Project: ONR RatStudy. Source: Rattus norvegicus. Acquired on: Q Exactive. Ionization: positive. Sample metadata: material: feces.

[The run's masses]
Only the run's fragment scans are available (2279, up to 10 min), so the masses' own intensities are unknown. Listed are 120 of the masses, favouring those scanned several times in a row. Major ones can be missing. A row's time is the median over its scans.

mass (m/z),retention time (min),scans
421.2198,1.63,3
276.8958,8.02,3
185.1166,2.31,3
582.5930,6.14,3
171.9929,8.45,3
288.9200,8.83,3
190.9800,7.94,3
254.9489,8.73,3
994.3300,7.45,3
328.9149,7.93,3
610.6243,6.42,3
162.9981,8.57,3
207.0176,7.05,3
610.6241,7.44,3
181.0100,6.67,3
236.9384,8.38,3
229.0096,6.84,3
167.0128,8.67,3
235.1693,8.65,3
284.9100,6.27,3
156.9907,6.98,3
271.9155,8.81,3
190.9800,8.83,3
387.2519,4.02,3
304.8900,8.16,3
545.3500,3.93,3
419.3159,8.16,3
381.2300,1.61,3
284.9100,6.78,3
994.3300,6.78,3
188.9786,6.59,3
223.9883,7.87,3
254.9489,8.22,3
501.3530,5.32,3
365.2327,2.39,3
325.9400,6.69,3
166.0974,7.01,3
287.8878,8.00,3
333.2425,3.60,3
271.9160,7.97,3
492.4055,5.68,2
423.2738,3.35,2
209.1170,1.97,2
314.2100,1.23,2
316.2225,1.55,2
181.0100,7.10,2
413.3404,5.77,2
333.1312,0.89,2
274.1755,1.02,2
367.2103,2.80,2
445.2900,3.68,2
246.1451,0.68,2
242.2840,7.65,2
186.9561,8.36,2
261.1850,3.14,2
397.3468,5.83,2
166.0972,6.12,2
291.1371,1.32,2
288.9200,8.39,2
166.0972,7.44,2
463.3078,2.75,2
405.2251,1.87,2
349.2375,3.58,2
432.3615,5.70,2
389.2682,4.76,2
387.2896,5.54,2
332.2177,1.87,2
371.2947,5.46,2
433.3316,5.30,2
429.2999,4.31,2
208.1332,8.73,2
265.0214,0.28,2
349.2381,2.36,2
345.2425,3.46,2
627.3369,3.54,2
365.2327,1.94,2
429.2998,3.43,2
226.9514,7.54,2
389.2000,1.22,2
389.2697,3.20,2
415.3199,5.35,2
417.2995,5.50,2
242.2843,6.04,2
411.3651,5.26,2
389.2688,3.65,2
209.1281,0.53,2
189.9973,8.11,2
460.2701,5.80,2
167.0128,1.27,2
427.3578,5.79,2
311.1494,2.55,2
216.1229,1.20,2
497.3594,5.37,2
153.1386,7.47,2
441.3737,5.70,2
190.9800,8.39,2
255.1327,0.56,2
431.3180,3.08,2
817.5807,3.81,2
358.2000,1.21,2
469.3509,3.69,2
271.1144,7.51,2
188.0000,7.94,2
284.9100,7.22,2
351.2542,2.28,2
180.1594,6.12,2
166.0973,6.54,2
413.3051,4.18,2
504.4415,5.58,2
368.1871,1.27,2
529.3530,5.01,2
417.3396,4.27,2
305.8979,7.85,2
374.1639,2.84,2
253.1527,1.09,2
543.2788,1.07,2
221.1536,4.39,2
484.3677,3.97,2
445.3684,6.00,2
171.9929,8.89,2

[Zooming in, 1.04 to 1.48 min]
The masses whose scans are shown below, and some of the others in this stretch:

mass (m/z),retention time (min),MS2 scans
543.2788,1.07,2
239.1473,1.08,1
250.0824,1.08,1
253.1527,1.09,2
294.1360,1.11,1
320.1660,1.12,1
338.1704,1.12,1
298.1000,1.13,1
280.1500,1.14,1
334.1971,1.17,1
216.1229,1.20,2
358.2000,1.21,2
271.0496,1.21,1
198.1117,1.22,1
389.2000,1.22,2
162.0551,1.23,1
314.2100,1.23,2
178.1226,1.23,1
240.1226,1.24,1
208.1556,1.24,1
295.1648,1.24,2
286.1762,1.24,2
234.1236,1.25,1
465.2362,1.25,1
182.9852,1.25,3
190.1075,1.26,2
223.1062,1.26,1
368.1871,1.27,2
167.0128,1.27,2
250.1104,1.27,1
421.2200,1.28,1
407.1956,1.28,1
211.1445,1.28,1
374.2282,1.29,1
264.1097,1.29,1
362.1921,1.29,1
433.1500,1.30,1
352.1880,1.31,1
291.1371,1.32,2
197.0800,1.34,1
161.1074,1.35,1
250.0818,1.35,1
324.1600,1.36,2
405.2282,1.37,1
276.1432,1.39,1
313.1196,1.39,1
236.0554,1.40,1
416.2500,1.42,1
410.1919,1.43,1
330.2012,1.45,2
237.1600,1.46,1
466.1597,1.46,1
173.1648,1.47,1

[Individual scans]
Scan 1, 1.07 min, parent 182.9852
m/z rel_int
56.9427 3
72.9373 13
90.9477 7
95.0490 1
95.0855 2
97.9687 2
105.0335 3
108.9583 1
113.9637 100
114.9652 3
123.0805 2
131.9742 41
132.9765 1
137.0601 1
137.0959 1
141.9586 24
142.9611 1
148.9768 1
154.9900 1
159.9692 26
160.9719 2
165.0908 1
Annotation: Likely inorganic or metal-containing ion.

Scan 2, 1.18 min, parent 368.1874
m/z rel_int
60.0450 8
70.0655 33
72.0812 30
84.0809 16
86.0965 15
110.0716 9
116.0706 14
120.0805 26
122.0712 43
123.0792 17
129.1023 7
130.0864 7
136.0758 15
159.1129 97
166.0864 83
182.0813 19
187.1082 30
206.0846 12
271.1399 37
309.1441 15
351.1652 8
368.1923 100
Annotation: Fragments with one fitting formula: 120.0805 C8H10N+, 116.0706 C5H10NO2+, 86.0965 C5H12N+, 84.0809 C5H10N+, 72.0812 C4H10N+, 70.0655 C4H8N+, 60.0450 C2H6NO+. Often a marker: 120.0805 (phenylalanine immonium), 84.0809 (lysine or pipecolate immonium), 70.0655 (proline immonium); isomers are possible. Formula: undetermined. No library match.

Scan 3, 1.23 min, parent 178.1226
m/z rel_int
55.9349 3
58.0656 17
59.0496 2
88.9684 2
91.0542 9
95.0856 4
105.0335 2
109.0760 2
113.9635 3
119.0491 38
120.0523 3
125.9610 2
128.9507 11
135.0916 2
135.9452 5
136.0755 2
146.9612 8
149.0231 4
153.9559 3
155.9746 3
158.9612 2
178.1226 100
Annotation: [M]+ of C11H16NO; a weak lead is trimethyl(phenacyl)azanium, C[N+](C)(C)CC(=O)c1ccccc1 or something close to it.
Assigned peaks: 58.0656 = C3H8N+; 59.0496 = C3H7O+; 91.0542 = C7H7+; 95.0856 = C7H11+; 105.0335 = C7H5O+; 119.0491 = C8H7O+; 136.0755 = C8H10NO+; 178.1226 = C11H16NO+ (precursor)
Ranked candidates for C11H16NO [M]+: trimethyl(phenacyl)azanium, C[N+](C)(C)CC(=O)c1ccccc1 (36%); other (64%)

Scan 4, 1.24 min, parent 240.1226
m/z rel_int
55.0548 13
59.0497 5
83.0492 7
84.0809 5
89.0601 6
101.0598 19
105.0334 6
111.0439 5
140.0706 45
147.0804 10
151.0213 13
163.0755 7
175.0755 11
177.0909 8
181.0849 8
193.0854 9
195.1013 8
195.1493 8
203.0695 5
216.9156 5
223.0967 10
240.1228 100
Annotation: Tentative composition C12H18NO4+.
Assigned peaks: 55.0548 = C4H7+; 59.0497 = C3H7O+; 83.0492 = C5H7O+; 84.0809 = C5H10N+; 89.0601 = C4H9O2+; 101.0598 = C5H9O2+; 105.0334 = C7H5O+; 111.0439 = C6H7O2+; 140.0706 = C7H10NO2+; 147.0804 = C10H11O+; 163.0755 = C10H11O2+; 175.0755 = C11H11O2+; 177.0909 = C11H13O2+; 181.0849 = C10H13O3+; 193.0854 = C11H13O3+; 195.1013 = C11H15O3+; 223.0967 = C12H15O4+; 240.1228 = C12H18NO4+ (precursor)

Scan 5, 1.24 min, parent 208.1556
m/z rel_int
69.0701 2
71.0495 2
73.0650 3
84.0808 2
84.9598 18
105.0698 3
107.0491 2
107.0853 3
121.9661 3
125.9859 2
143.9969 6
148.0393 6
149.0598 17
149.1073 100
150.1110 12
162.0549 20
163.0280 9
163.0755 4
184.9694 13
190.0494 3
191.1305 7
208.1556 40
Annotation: Tentative composition C10H18N5+. This spectrum alone may not be enough to confirm it.
Assigned peaks: 149.1073 = C9H13N2+; 191.1305 = C10H15N4+; 208.1556 = C10H18N5+ (precursor)
Ranked candidates for C10H17N5 [M+H]+: 2-[4-(pyridin-2-ylamino)butyl]guanidine, NC(N)=NCCCCNc1ccccn1 (10%); other (90%)

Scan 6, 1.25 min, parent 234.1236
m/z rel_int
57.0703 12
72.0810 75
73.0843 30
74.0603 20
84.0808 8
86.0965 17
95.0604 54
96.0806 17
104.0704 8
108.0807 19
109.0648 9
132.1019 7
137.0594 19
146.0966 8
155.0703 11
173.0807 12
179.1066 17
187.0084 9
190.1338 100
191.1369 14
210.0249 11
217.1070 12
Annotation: C12H16N3O2+; most likely C12H15N3O2 as [M+H]+. No structure assigned.
Assigned peaks: 57.0703 = C4H9+; 72.0810 = C4H10N+; 74.0603 = C3H8NO+; 84.0808 = C5H10N+; 86.0965 = C5H12N+; 95.0604 = C5H7N2+; 96.0806 = C6H10N+; 104.0704 = C4H10NO2+; 108.0807 = C7H10N+; 109.0648 = C7H9O+; 137.0594 = C8H9O2+; 146.0966 = C10H12N+; 179.1066 = C11H15O2+; 190.1338 = C11H16N3+
Ranked candidates for C12H15N3O2 [M+H]+: Cc1ccc(C)n1C(Cc1cnc[nH]1)C(=O)O (36%); other (64%)

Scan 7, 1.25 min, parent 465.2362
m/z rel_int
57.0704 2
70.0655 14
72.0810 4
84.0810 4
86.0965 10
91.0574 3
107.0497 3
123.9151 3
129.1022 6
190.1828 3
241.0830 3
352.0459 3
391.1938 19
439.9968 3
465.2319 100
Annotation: Fragments with one fitting formula: 86.0965 C5H12N+, 84.0810 C5H10N+, 72.0810 C4H10N+, 70.0655 C4H8N+, 57.0704 C4H9+. Often a marker: 86.0965 (leucine or isoleucine immonium), 84.0810 (lysine or pipecolate immonium), 70.0655 (proline immonium); isomers are possible. Formula: undetermined. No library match.

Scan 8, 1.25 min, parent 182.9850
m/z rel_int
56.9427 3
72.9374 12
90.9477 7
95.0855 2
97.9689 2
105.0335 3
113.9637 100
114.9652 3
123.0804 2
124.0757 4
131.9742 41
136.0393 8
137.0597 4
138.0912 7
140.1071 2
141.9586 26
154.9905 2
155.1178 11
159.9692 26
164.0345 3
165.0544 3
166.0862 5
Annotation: Likely inorganic or metal-containing ion.

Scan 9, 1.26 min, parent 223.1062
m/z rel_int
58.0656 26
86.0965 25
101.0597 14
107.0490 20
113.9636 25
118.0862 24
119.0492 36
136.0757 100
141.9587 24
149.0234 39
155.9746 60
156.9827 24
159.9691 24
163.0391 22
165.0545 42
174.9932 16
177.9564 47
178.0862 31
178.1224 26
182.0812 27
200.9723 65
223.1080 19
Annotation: [M+H]+ of C11H14N2O3; a weak lead is Glycyl-phenylalanine, NCC(=O)NC(Cc1ccccc1)C(=O)O or something close to it. This scan alone may not settle the call.
Assigned peaks: 58.0656 = C3H8N+; 86.0965 = C5H12N+; 101.0597 = C5H9O2+; 107.0490 = C7H7O+; 118.0862 = C5H12NO2+; 119.0492 = C8H7O+; 136.0757 = C8H10NO+; 149.0234 = C8H5O3+; 163.0391 = C9H7O3+; 165.0545 = C9H9O3+; 178.0862 = C10H12NO2+; 182.0812 = C9H12NO3+; 223.1080 = C11H15N2O3+ (precursor)

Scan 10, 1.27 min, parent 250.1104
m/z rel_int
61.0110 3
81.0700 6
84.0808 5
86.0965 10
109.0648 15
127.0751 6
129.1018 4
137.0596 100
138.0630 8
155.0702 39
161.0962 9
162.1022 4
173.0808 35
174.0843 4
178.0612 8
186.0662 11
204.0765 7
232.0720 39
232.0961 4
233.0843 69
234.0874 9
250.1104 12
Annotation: C10H20NO4S+; most likely C10H16O4S as [M+NH4]+. No structure assigned.
Assigned peaks: 81.0700 = C6H9+; 109.0648 = C7H9O+; 127.0751 = C7H11O2+; 137.0596 = C8H9O2+; 155.0702 = C8H11O3+; 173.0808 = C8H13O4+; 233.0843 = C10H17O4S+; 250.1104 = C10H20NO4S+ (precursor)

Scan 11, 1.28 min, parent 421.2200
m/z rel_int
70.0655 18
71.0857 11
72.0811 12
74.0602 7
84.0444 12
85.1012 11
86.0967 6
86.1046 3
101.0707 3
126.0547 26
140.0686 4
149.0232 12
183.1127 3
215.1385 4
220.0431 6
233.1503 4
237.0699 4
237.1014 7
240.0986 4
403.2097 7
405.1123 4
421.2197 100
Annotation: Neutral losses: H2O to 403.2097. Fragments with one fitting formula: 101.0707 C4H9N2O+, 86.0967 C5H12N+, 85.1012 C6H13+, 84.0444 C4H6NO+, 74.0602 C3H8NO+, 72.0811 C4H10N+, 71.0857 C5H11+, 70.0655 C4H8N+. Often a marker: 86.0967 (leucine or isoleucine immonium), 84.0444 (glutamate or glutamine fragment), 70.0655 (proline immonium); isomers are possible. Formula: undetermined. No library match.

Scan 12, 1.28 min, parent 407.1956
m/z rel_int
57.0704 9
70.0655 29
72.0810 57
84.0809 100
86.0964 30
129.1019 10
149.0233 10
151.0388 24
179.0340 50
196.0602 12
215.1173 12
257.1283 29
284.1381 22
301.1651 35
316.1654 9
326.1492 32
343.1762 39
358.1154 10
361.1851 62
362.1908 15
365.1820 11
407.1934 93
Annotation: Fragments with one fitting formula: 86.0964 C5H12N+, 84.0809 C5H10N+, 72.0810 C4H10N+, 70.0655 C4H8N+, 57.0704 C4H9+. Often a marker: 86.0964 (leucine or isoleucine immonium), 84.0809 (lysine or pipecolate immonium), 70.0655 (proline immonium); isomers are possible. Formula: undetermined. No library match.

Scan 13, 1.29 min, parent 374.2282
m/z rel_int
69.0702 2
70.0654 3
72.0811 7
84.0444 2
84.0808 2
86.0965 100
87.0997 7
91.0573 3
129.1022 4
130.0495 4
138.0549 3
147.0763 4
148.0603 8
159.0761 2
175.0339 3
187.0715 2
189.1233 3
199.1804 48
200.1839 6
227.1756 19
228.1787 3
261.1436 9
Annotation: [M+H]+ of C17H31N3O6; a weak lead is Ile-Ile-Glu, CCC(C)C(N)C(=O)NC(C(=O)NC(CCC(=O)O)C(=O)O)C(C)CC or something close to it.
Assigned peaks: 72.0811 = C4H10N+; 86.0965 = C5H12N+; 147.0763 = C5H11N2O3+; 148.0603 = C5H10NO4+; 199.1804 = C11H23N2O+; 227.1756 = C12H23N2O2+; 261.1436 = C11H21N2O5+
Ranked candidates for C17H31N3O6 [M+H]+: Ile-Ile-Glu, CCC(C)C(N)C(=O)NC(C(=O)NC(CCC(=O)O)C(=O)O)C(C)CC (16%); Leu-Leu-Glu, CC(C)CC(N)C(=O)NC(CC(C)C)C(=O)NC(CCC(=O)O)C(=O)O (10%); Ile-Leu-Glu, CCC(C)C(N)C(=O)NC(CC(C)C)C(=O)NC(CCC(=O)O)C(=O)O (7%); Leu-Ile-Glu, CCC(C)C(NC(=O)C(N)CC(C)C)C(=O)NC(CCC(=O)O)C(=O)O (5%); other (62%)

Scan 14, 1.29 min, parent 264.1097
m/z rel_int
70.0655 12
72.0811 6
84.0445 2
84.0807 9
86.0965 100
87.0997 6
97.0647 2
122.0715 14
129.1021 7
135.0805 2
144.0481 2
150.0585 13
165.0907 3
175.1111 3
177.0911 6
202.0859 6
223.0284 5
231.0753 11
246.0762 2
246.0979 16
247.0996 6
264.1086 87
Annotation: Tentative composition C11H14N5O3+. This scan alone may not settle the call.

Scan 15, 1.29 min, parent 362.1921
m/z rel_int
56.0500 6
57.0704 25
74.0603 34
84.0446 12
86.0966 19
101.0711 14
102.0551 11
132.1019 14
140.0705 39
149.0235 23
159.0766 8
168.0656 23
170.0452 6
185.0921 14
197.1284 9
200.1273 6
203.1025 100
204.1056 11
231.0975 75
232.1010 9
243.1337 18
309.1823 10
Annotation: C15H28N3O7+; most likely C15H27N3O7 as [M+H]+. No structure assigned. Class: Polypeptides.
Assigned peaks: 56.0500 = C3H6N+; 57.0704 = C4H9+; 74.0603 = C3H8NO+; 84.0446 = C4H6NO+; 86.0966 = C5H12N+; 101.0711 = C4H9N2O+; 102.0551 = C4H8NO2+; 132.1019 = C6H14NO2+; 140.0705 = C7H10NO2+; 149.0235 = C8H5O3+; 159.0766 = C6H11N2O3+; 168.0656 = C8H10NO3+; 170.0452 = C7H8NO4+; 185.0921 = C8H13N2O3+; 197.1284 = C10H17N2O2+; 200.1273 = C10H18NO3+; 203.1025 = C8H15N2O4+; 231.0975 = C9H15N2O5+; 243.1337 = C11H19N2O4+
Ranked candidates for C15H27N3O7 [M+H]+: Thr-Glu-Leu, CC(C)CC(NC(=O)C(CCC(=O)O)NC(=O)C(N)C(C)O)C(=O)O (25%); Thr-Glu-Ile, CCC(C)C(NC(=O)C(CCC(=O)O)NC(=O)C(N)C(C)O)C(=O)O (9%); other (66%)

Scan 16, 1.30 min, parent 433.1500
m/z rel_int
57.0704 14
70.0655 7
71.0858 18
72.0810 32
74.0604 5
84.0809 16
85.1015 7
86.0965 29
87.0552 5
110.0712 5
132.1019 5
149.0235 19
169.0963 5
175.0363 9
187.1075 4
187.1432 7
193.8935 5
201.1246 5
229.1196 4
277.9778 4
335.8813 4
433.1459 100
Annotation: Fragments with one fitting formula: 87.0552 C3H7N2O+, 86.0965 C5H12N+, 85.1015 C6H13+, 84.0809 C5H10N+, 74.0604 C3H8NO+, 72.0810 C4H10N+, 71.0858 C5H11+, 70.0655 C4H8N+, 57.0704 C4H9+. Often a marker: 86.0965 (leucine or isoleucine immonium), 84.0809 (lysine or pipecolate immonium), 70.0655 (proline immonium); isomers are possible. Ranked ion formulas (unconfirmed): C23H21N4O5+ 0.09. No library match.

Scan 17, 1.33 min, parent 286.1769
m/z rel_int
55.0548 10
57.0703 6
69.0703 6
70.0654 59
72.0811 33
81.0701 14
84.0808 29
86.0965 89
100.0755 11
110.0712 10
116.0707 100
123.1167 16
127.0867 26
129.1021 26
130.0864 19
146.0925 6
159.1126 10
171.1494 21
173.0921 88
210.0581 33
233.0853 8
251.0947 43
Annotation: Fragments with one fitting formula: 123.1167 C9H15+, 116.0707 C5H10NO2+, 86.0965 C5H12N+, 84.0808 C5H10N+, 81.0701 C6H9+, 72.0811 C4H10N+, 70.0654 C4H8N+, 69.0703 C5H9+, 57.0703 C4H9+, 55.0548 C4H7+. Often a marker: 86.0965 (leucine or isoleucine immonium), 84.0808 (lysine or pipecolate immonium), 70.0654 (proline immonium); isomers are possible. Ranked ion formulas (unconfirmed): C13H24N3O4+ 0.09. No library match.

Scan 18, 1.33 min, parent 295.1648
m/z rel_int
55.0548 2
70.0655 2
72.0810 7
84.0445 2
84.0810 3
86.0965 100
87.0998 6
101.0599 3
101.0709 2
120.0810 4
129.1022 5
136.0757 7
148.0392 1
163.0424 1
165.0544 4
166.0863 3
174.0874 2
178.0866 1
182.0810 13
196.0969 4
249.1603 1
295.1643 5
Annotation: [M+H]+ of C15H22N2O4; a weak lead is H-Leu-Tyr-OH, CC(C)CC(N)C(=O)NC(Cc1ccc(O)cc1)C(=O)O or something close to it. Class: Carboxylic acids and derivatives.
Assigned peaks: 72.0810 = C4H10N+; 86.0965 = C5H12N+; 120.0810 = C8H10N+; 129.1022 = C6H13N2O+; 136.0757 = C8H10NO+; 165.0544 = C9H9O3+; 182.0810 = C9H12NO3+; 295.1643 = C15H23N2O4+ (precursor)

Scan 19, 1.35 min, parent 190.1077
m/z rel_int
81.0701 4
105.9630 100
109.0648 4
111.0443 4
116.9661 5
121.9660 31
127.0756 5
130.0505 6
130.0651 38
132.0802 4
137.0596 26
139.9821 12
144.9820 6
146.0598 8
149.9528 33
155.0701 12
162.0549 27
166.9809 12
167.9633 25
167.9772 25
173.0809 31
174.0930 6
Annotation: C8H16NO4+; most likely C8H12O4 as [M+NH4]+. No structure assigned. Much of the strong signal is not assigned to this ion.

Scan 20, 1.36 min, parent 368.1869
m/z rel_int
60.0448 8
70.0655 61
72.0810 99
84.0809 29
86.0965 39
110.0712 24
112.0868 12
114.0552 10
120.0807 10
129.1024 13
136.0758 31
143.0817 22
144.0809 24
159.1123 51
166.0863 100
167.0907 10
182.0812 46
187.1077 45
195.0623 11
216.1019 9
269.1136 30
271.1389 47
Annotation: Fragments with one fitting formula: 144.0809 C10H10N+, 120.0807 C8H10N+, 114.0552 C5H8NO2+, 86.0965 C5H12N+, 84.0809 C5H10N+, 72.0810 C4H10N+, 70.0655 C4H8N+, 60.0448 C2H6NO+. Often a marker: 86.0965 (leucine or isoleucine immonium), 84.0809 (lysine or pipecolate immonium), 70.0655 (proline immonium); isomers are possible. Formula: undetermined. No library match.

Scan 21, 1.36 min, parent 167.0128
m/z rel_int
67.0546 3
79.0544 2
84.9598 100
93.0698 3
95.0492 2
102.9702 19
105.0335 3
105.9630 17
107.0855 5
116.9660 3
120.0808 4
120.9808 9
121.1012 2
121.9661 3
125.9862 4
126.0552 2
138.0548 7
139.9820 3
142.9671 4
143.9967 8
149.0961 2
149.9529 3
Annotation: Likely inorganic or metal-containing ion.

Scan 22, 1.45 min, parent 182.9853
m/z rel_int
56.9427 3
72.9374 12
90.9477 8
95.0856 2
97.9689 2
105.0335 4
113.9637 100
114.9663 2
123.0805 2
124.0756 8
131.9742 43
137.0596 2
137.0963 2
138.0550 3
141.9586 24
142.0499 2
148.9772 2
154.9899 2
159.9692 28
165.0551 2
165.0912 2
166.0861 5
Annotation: Likely inorganic or metal-containing ion.

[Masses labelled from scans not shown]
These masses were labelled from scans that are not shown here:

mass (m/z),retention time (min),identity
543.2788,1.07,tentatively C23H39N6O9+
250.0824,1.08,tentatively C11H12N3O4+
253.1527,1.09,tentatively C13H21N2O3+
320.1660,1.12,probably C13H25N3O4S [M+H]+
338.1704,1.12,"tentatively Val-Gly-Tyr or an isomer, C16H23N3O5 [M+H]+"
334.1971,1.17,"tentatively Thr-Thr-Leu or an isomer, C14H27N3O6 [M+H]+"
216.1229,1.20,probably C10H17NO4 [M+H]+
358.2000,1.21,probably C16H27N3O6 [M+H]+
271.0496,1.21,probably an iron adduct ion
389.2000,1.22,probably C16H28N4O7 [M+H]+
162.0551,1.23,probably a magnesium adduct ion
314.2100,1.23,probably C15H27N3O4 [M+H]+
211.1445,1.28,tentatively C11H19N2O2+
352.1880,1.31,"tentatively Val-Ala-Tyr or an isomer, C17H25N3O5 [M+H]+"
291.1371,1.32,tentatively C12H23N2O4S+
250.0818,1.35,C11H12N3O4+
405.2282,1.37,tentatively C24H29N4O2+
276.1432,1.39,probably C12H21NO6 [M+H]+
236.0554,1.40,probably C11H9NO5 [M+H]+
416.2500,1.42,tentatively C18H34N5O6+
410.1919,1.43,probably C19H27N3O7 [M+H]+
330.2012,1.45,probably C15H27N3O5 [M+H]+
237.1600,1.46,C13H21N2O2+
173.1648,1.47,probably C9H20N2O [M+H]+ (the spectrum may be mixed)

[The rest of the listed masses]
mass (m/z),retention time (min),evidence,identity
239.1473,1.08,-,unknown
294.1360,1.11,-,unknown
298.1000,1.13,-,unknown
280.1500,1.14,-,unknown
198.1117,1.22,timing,probably [M+H-H2O]+ of the molecule that gives 216.1229 (C10H17NO4)
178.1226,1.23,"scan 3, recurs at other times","tentatively trimethyl(phenacyl)azanium or an isomer, C11H16NO [M]+ (perhaps background, or a peak's tail)"
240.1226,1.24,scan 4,tentatively C12H18NO4+
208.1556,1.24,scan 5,tentatively C10H18N5+
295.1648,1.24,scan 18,"tentatively H-Leu-Tyr-OH or an isomer, C15H22N2O4 [M+H]+"
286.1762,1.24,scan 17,unknown
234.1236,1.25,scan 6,probably C12H15N3O2 [M+H]+
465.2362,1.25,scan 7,unknown
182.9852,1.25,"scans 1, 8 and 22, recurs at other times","probably an inorganic or metal-containing ion (perhaps background, or a peak's tail)"
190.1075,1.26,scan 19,probably C8H12O4 [M+NH4]+ (the spectrum may be mixed)
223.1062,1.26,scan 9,"tentatively Glycyl-phenylalanine or an isomer, C11H14N2O3 [M+H]+"
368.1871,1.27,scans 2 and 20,unknown
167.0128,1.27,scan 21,probably an inorganic or metal-containing ion
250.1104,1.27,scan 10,probably C10H16O4S [M+NH4]+
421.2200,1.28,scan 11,unknown
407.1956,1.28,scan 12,unknown
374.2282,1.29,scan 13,"tentatively Ile-Ile-Glu or an isomer, C17H31N3O6 [M+H]+"
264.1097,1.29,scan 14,tentatively C11H14N5O3+
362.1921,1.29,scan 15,probably C15H27N3O7 [M+H]+
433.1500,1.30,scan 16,unknown
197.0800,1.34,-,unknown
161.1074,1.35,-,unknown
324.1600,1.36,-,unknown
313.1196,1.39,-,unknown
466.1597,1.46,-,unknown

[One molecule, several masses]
- At 1.20 min, 2 masses probably come from one molecule, C10H17NO4: 216.1229 [M+H]+ and 198.1117 [M+H-H2O]+.